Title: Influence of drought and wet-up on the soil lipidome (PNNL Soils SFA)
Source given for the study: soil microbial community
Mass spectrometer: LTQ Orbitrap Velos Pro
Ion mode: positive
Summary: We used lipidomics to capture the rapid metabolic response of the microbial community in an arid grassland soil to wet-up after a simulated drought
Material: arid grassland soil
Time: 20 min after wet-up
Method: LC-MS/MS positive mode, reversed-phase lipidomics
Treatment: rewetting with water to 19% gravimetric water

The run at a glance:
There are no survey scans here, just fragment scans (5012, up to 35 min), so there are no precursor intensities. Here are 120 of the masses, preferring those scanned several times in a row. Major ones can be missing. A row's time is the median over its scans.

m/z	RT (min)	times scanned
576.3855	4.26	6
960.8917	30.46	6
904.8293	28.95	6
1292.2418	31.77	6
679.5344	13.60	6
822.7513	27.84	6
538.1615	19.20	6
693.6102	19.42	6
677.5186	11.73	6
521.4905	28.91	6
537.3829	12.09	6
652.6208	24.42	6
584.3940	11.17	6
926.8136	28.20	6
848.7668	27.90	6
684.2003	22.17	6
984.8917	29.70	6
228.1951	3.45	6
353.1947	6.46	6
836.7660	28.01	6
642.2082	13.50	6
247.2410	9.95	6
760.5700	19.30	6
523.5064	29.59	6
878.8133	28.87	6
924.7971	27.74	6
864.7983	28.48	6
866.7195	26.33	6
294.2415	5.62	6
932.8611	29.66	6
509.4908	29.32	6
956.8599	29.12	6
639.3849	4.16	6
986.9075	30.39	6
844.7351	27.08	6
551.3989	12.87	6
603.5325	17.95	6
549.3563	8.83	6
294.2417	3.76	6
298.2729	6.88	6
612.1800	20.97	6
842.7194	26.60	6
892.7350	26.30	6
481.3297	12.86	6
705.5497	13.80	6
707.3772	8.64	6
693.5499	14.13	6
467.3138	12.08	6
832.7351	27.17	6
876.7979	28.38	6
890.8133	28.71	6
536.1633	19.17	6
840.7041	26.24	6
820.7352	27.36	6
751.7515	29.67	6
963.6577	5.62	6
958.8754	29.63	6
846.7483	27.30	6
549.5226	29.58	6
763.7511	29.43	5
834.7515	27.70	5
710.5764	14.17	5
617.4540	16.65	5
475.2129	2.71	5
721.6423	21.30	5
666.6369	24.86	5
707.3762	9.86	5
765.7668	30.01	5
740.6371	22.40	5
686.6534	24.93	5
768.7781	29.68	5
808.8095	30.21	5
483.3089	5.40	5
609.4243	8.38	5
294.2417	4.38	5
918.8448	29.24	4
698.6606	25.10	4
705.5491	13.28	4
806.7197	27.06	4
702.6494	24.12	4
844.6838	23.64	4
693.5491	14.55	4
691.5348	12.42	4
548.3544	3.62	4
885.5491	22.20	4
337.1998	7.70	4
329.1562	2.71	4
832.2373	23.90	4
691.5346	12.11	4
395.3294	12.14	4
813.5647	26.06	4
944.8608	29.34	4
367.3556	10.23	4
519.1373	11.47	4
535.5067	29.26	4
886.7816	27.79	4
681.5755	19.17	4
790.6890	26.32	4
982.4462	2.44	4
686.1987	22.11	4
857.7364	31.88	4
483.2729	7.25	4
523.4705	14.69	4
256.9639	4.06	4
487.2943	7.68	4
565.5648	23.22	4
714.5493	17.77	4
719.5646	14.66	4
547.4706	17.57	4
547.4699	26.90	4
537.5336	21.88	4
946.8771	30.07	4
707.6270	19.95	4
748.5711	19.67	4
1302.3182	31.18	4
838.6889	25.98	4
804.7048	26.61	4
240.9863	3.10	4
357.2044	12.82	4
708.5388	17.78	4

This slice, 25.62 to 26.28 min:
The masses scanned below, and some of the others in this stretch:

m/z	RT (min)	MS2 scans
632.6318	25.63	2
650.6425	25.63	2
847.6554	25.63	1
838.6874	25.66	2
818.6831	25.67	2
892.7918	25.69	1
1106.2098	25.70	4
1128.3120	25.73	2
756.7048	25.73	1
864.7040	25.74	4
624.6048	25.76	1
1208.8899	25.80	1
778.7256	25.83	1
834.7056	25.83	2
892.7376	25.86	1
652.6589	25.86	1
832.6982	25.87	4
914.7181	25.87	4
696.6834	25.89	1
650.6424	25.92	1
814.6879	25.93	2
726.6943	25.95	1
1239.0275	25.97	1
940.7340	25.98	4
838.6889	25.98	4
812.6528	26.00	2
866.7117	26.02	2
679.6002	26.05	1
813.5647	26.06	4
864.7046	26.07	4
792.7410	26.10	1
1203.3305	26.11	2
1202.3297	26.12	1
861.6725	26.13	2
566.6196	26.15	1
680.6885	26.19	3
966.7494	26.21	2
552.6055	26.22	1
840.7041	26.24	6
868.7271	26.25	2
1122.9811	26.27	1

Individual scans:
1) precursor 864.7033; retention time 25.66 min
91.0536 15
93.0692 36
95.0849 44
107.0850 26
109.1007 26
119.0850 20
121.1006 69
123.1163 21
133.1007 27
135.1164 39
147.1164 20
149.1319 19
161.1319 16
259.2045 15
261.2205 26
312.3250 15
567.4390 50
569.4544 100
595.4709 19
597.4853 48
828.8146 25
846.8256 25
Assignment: Lipid: TG 52:8 (C55H90O6, [M+NH4]+).
Peak formulas, by exact mass:
- 597.4853: C39H65O4+
- 595.4709: C39H63O4+
- 569.4544: C37H61O4+
- 567.4390: C37H59O4+
- 312.3250: C20H42NO+
- 261.2205: C18H29O+
- 259.2045: C18H27O+
- 161.1319: C12H17+
- 149.1319: C11H17+
- 147.1164: C11H15+
- 135.1164: C10H15+
- 133.1007: C10H13+
- 123.1163: C9H15+
- 121.1006: C9H13+
- 119.0850: C9H11+
- 109.1007: C8H13+
- 107.0850: C8H11+
- 95.0849: C7H11+
- 93.0692: C7H9+
- 91.0536: C7H7+

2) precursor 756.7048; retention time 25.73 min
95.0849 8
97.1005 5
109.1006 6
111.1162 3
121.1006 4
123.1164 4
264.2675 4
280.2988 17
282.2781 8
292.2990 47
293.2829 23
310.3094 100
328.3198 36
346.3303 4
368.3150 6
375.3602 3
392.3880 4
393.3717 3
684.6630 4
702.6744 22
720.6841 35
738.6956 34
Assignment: Likely the lipid Cer 46:0;O5 (C46H93NO6, [M+H]+).
Peak formulas, by exact mass:
- 738.6956: C46H92NO5+ (H2O lost)
- 720.6841: C46H90NO4+ (2 H2O lost)
- 702.6744: C46H88NO3+ (3 H2O lost)
- 368.3150: C22H42NO3+
- 346.3303: C20H44NO3+
- 328.3198: C20H42NO2+
- 310.3094: C20H40NO+
- 293.2829: C20H37O+
- 292.2990: C20H38N+
- 282.2781: C18H36NO+
- 280.2988: C19H38N+
- 264.2675: C18H34N+
- 121.1006: C9H13+
- 109.1006: C8H13+
- 97.1005: C7H13+
- 95.0849: C7H11+

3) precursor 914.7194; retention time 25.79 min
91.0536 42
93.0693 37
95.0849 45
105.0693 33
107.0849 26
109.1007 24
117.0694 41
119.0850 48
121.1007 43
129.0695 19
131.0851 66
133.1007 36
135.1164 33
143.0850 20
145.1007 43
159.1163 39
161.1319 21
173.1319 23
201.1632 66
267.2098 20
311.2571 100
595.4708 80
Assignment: triacylglycerol; TG 56:11; C59H92O6; [M+NH4]+. Only the total of carbons and double bonds is known.
Peak formulas, by exact mass:
- 595.4708: C39H63O4+
- 311.2571: C19H35O3+
- 267.2098: C20H27+
- 201.1632: C15H21+
- 173.1319: C13H17+
- 161.1319: C12H17+
- 159.1163: C12H15+
- 145.1007: C11H13+
- 143.0850: C11H11+
- 135.1164: C10H15+
- 133.1007: C10H13+
- 131.0851: C10H11+
- 129.0695: C10H9+
- 121.1007: C9H13+
- 119.0850: C9H11+
- 117.0694: C9H9+
- 109.1007: C8H13+
- 107.0849: C8H11+
- 105.0693: C8H9+
- 95.0849: C7H11+
- 93.0693: C7H9+
- 91.0536: C7H7+

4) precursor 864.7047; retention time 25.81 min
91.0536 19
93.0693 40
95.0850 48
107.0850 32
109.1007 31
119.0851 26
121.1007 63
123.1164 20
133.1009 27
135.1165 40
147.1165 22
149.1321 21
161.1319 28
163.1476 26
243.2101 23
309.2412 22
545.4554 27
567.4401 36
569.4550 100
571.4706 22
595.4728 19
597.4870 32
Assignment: Level 3: TG 52:8 | C55H90O6 | [M+NH4]+. Sum composition; the individual chains are not resolved.
Peak formulas, by exact mass:
- 597.4870: C39H65O4+
- 595.4728: C39H63O4+
- 571.4706: C37H63O4+
- 569.4550: C37H61O4+
- 567.4401: C37H59O4+
- 545.4554: C35H61O4+
- 309.2412: C19H33O3+
- 243.2101: C18H27+
- 163.1476: C12H19+
- 161.1319: C12H17+
- 149.1321: C11H17+
- 147.1165: C11H15+
- 135.1165: C10H15+
- 133.1009: C10H13+
- 123.1164: C9H15+
- 121.1007: C9H13+
- 119.0851: C9H11+
- 109.1007: C8H13+
- 107.0850: C8H11+
- 95.0850: C7H11+
- 93.0693: C7H9+
- 91.0536: C7H7+

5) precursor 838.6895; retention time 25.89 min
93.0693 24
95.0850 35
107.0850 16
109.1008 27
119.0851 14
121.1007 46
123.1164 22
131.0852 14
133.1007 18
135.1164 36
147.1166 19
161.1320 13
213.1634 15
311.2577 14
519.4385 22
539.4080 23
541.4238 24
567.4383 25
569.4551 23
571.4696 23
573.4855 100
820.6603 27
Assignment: triacylglycerol; TG 50:7; C53H88O6; [M+NH4]+.
Peak formulas, by exact mass:
- 573.4855: C37H65O4+
- 571.4696: C37H63O4+
- 569.4551: C37H61O4+
- 567.4383: C37H59O4+
- 541.4238: C35H57O4+
- 539.4080: C35H55O4+
- 519.4385: C33H59O4+
- 311.2577: C19H35O3+
- 213.1634: C16H21+
- 161.1320: C12H17+
- 147.1166: C11H15+
- 135.1164: C10H15+
- 133.1007: C10H13+
- 131.0852: C10H11+
- 123.1164: C9H15+
- 121.1007: C9H13+
- 119.0851: C9H11+
- 109.1008: C8H13+
- 107.0850: C8H11+
- 95.0850: C7H11+
- 93.0693: C7H9+

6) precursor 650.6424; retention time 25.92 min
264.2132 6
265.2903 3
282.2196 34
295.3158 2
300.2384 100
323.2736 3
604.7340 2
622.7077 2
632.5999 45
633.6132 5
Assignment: Ion formula C42H84NO3+; adduct and structure open. This scan alone may not settle the call.

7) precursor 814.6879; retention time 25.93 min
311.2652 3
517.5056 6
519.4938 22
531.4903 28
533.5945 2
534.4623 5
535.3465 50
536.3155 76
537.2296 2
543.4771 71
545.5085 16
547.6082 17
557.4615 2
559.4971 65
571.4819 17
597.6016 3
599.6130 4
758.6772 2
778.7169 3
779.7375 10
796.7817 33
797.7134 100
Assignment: Ion formula probably C51H92NO6+.

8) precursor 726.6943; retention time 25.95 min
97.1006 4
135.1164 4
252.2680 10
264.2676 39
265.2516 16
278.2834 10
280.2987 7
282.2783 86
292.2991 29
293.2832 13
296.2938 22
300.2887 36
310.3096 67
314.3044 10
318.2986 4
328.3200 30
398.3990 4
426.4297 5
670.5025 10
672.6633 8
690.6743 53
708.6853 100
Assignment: Likely the lipid Cer 45:0;O4 (C45H91NO5, [M+H]+).
Peak formulas, by exact mass:
- 708.6853: C45H90NO4+ (H2O lost)
- 690.6743: C45H88NO3+ (2 H2O lost)
- 672.6633: C45H86NO2+ (3 H2O lost)
- 426.4297: C27H56NO2+
- 398.3990: C25H52NO2+
- 328.3200: C20H42NO2+
- 318.2986: C18H40NO3+
- 314.3044: C19H40NO2+
- 310.3096: C20H40NO+
- 300.2887: C18H38NO2+
- 296.2938: C19H38NO+
- 293.2832: C20H37O+
- 292.2991: C20H38N+
- 282.2783: C18H36NO+
- 280.2987: C19H38N+
- 278.2834: C19H36N+
- 265.2516: C18H33O+
- 264.2676: C18H34N+
- 252.2680: C17H34N+
- 135.1164: C10H15+
- 97.1006: C7H13+

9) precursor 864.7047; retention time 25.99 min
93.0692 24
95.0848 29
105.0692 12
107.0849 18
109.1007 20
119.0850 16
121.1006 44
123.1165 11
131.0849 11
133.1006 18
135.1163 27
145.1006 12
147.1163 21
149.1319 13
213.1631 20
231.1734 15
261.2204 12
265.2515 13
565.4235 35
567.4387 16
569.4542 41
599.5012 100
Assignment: [M+NH4]+ of TG 52:8, C55H90O6 (rule-based lipid annotation). Only the total of carbons and double bonds is known.
Peak formulas, by exact mass:
- 599.5012: C39H67O4+
- 569.4542: C37H61O4+
- 567.4387: C37H59O4+
- 565.4235: C37H57O4+
- 265.2515: C18H33O+
- 261.2204: C18H29O+
- 231.1734: C16H23O+
- 213.1631: C16H21+
- 149.1319: C11H17+
- 147.1163: C11H15+
- 145.1006: C11H13+
- 135.1163: C10H15+
- 133.1006: C10H13+
- 131.0849: C10H11+
- 123.1165: C9H15+
- 121.1006: C9H13+
- 119.0850: C9H11+
- 109.1007: C8H13+
- 107.0849: C8H11+
- 105.0692: C8H9+
- 95.0848: C7H11+
- 93.0692: C7H9+

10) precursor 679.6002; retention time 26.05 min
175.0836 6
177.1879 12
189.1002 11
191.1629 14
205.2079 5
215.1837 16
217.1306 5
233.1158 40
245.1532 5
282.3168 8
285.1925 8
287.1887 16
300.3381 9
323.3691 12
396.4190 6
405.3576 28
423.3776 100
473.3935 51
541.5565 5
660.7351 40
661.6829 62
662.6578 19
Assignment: Ion formula probably C46H79O3+. This scan alone may not settle the call.

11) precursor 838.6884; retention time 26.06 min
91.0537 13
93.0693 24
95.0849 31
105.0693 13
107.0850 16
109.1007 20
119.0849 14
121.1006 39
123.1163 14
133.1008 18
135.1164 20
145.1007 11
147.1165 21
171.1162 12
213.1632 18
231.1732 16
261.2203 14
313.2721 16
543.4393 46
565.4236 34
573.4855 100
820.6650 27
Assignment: Level 3: TG 50:7 | C53H88O6 | [M+NH4]+. Sum composition; the individual chains are not resolved.
Peak formulas, by exact mass:
- 573.4855: C37H65O4+
- 565.4236: C37H57O4+
- 543.4393: C35H59O4+
- 313.2721: C19H37O3+
- 261.2203: C18H29O+
- 231.1732: C16H23O+
- 213.1632: C16H21+
- 171.1162: C13H15+
- 147.1165: C11H15+
- 145.1007: C11H13+
- 135.1164: C10H15+
- 133.1008: C10H13+
- 123.1163: C9H15+
- 121.1006: C9H13+
- 119.0849: C9H11+
- 109.1007: C8H13+
- 107.0850: C8H11+
- 105.0693: C8H9+
- 95.0849: C7H11+
- 93.0693: C7H9+
- 91.0537: C7H7+

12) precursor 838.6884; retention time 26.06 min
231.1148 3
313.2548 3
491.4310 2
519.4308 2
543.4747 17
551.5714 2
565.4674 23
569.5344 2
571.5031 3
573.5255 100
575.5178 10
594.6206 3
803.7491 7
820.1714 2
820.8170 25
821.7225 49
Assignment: Ion formula probably C53H92NO6+.
Peak formulas, by exact mass:
- 575.5178: C41H67O+
- 573.5255: C41H67N+•
- 565.4674: C34H63NO5+•
- 543.4747: C36H63O3+

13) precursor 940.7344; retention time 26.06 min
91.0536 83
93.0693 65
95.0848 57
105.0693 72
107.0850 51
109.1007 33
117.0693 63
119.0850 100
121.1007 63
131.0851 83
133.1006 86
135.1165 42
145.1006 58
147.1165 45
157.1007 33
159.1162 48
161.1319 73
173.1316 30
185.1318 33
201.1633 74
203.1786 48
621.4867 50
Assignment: C61H98NO6+; most likely C61H94O6 as [M+NH4]+. No structure assigned.
Peak formulas, by exact mass:
- 621.4867: C41H65O4+
- 203.1786: C15H23+
- 201.1633: C15H21+
- 185.1318: C14H17+
- 173.1316: C13H17+
- 161.1319: C12H17+
- 159.1162: C12H15+
- 157.1007: C12H13+
- 147.1165: C11H15+
- 145.1006: C11H13+
- 135.1165: C10H15+
- 133.1006: C10H13+
- 131.0851: C10H11+
- 121.1007: C9H13+
- 119.0850: C9H11+
- 117.0693: C9H9+
- 109.1007: C8H13+
- 107.0850: C8H11+
- 105.0693: C8H9+
- 95.0848: C7H11+
- 93.0693: C7H9+
- 91.0536: C7H7+

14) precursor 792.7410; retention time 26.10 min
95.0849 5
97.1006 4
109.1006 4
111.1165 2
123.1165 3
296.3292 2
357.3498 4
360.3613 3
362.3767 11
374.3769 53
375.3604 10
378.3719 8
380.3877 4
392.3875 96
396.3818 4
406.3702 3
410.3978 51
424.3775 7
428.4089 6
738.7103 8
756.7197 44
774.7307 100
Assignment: A weak lead: Cer 50:2;O4, C50H97NO5, [M+H]+.
Peak formulas, by exact mass:
- 774.7307: C50H96NO4+ (H2O lost)
- 756.7197: C50H94NO3+ (2 H2O lost)
- 738.7103: C50H92NO2+ (3 H2O lost)
- 428.4089: C26H54NO3+
- 424.3775: C26H50NO3+
- 410.3978: C26H52NO2+
- 396.3818: C25H50NO2+
- 392.3875: C26H50NO+
- 378.3719: C25H48NO+
- 375.3604: C26H47O+
- 374.3769: C26H48N+
- 362.3767: C25H48N+
- 95.0849: C7H11+

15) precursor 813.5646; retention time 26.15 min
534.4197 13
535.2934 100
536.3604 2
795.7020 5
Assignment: C53H73N4O3+; most likely C53H72N4O3 as [M+H]+. No structure assigned. This scan alone may not settle the call.
Possible structures for C53H72N4O3 [M+H]+ (probability):
- 0.33 C=CC1=C(C)C2=NC1=CC1=NC(=CC3=C(C)C4=C(O)CC(=C5NC(=C2)C(C)C5CCC(=O)OCC=C(C)CCCC(C)CCCC(C)CCCC(C)C)C4=N3)C(CC)=C1C
- 0.67 something else
Peak formulas, by exact mass:
- 535.2934: C35H39N2O3+
- 534.4197: C40H54+•

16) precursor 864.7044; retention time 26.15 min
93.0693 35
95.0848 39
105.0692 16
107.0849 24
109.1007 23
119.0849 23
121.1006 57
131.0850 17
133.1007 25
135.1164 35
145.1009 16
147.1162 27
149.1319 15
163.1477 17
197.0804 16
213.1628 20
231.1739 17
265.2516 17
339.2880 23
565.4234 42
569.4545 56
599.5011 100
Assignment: Lipid: TG 52:8 (C55H90O6, [M+NH4]+).
Peak formulas, by exact mass:
- 599.5011: C39H67O4+
- 569.4545: C37H61O4+
- 565.4234: C37H57O4+
- 339.2880: C21H39O3+
- 265.2516: C18H33O+
- 231.1739: C16H23O+
- 213.1628: C16H21+
- 197.0804: C10H13O4+
- 163.1477: C12H19+
- 149.1319: C11H17+
- 147.1162: C11H15+
- 145.1009: C11H13+
- 135.1164: C10H15+
- 133.1007: C10H13+
- 131.0850: C10H11+
- 121.1006: C9H13+
- 119.0849: C9H11+
- 109.1007: C8H13+
- 107.0849: C8H11+
- 105.0692: C8H9+
- 95.0848: C7H11+
- 93.0693: C7H9+

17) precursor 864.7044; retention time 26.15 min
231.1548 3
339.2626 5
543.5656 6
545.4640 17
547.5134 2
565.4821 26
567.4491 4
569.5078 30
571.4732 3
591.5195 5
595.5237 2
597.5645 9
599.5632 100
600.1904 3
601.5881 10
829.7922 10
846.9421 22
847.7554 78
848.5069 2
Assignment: Ion formula probably C55H94NO6+. Class: Glycerolipids.
Peak formulas, by exact mass:
- 601.5881: C41H77O2+
- 599.5632: C40H73NO2+•
- 569.5078: C42H65+
- 565.4821: C35H65O5+

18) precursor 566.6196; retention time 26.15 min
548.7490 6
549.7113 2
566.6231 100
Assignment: Reads as inorganic or metal-containing ion.

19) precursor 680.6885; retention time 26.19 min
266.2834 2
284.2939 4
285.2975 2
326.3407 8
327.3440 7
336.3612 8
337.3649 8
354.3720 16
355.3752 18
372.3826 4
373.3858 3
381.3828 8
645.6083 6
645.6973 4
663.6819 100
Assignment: Ion formula C44H90NO3+; adduct and structure open. Much of the strong signal is not assigned to this ion.

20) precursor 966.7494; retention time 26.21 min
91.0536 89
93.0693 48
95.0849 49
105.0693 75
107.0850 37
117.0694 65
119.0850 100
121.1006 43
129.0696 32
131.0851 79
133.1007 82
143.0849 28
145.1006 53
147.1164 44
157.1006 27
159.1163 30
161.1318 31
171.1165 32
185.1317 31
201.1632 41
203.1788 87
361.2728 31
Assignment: C63H100NO6+; most likely C63H96O6 as [M+NH4]+. No structure assigned.
Peak formulas, by exact mass:
- 361.2728: C23H37O3+
- 203.1788: C15H23+
- 201.1632: C15H21+
- 185.1317: C14H17+
- 171.1165: C13H15+
- 161.1318: C12H17+
- 159.1163: C12H15+
- 157.1006: C12H13+
- 147.1164: C11H15+
- 145.1006: C11H13+
- 143.0849: C11H11+
- 133.1007: C10H13+
- 131.0851: C10H11+
- 129.0696: C10H9+
- 121.1006: C9H13+
- 119.0850: C9H11+
- 117.0694: C9H9+
- 107.0850: C8H11+
- 105.0693: C8H9+
- 95.0849: C7H11+
- 93.0693: C7H9+
- 91.0536: C7H7+

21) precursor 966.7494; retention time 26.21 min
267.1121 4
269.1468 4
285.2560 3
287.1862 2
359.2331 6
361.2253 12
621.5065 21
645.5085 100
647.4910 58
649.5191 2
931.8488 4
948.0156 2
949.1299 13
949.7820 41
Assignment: Ion formula probably C63H100NO6+.
Peak formulas, by exact mass:
- 647.4910: C42H65NO4+•
- 645.5085: C40H69O6+
- 621.5065: C38H69O6+

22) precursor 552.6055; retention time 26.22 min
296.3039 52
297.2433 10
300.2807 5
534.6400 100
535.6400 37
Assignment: Ion formula probably C37H78NO+. This scan alone may not settle the call.

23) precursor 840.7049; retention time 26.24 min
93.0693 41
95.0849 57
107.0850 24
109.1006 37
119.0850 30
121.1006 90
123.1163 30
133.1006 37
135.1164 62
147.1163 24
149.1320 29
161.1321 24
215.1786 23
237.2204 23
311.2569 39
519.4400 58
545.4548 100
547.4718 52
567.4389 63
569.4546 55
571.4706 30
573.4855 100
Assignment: triacylglycerol; TG 50:6; C53H90O6; [M+NH4]+.
Peak formulas, by exact mass:
- 573.4855: C37H65O4+
- 571.4706: C37H63O4+
- 569.4546: C37H61O4+
- 567.4389: C37H59O4+
- 547.4718: C35H63O4+
- 545.4548: C35H61O4+
- 519.4400: C33H59O4+
- 311.2569: C19H35O3+
- 237.2204: C16H29O+
- 215.1786: C16H23+
- 161.1321: C12H17+
- 149.1320: C11H17+
- 147.1163: C11H15+
- 135.1164: C10H15+
- 133.1006: C10H13+
- 123.1163: C9H15+
- 121.1006: C9H13+
- 119.0850: C9H11+
- 109.1006: C8H13+
- 107.0850: C8H11+
- 95.0849: C7H11+
- 93.0693: C7H9+

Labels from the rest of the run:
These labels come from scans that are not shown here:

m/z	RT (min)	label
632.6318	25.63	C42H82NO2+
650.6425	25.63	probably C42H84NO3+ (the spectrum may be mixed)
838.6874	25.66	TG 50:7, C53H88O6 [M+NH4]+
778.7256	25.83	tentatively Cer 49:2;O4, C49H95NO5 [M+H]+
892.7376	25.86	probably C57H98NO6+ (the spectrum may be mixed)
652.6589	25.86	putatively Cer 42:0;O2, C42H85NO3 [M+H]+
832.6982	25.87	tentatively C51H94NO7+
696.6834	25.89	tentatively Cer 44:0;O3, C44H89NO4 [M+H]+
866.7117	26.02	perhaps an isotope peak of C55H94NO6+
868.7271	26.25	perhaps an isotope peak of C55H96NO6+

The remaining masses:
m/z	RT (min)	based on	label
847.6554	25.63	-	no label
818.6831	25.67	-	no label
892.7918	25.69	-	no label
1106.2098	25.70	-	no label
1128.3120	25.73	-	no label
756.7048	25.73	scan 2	likely Cer 46:0;O5, C46H93NO6 [M+H]+
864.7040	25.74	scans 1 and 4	TG 52:8, C55H90O6 [M+NH4]+
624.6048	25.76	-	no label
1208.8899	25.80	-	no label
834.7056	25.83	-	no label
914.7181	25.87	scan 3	TG 56:11, C59H92O6 [M+NH4]+
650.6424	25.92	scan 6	probably C42H84NO3+
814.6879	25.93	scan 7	tentatively C51H92NO6+
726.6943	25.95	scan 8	likely Cer 45:0;O4, C45H91NO5 [M+H]+
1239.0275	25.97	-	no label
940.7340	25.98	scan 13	probably C61H94O6 [M+NH4]+
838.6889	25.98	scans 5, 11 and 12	TG 50:7, C53H88O6 [M+NH4]+
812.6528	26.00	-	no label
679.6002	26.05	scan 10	tentatively C46H79O3+
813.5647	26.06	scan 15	probably C53H72N4O3 [M+H]+
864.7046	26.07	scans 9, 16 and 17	TG 52:8, C55H90O6 [M+NH4]+
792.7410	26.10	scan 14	tentatively Cer 50:2;O4, C50H97NO5 [M+H]+
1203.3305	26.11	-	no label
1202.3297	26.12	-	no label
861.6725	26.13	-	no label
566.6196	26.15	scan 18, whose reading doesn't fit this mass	no label
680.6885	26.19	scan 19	probably C44H90NO3+ (the spectrum may be mixed)
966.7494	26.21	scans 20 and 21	probably C63H96O6 [M+NH4]+
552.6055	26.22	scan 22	tentatively C37H78NO+
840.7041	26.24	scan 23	TG 50:6, C53H90O6 [M+NH4]+
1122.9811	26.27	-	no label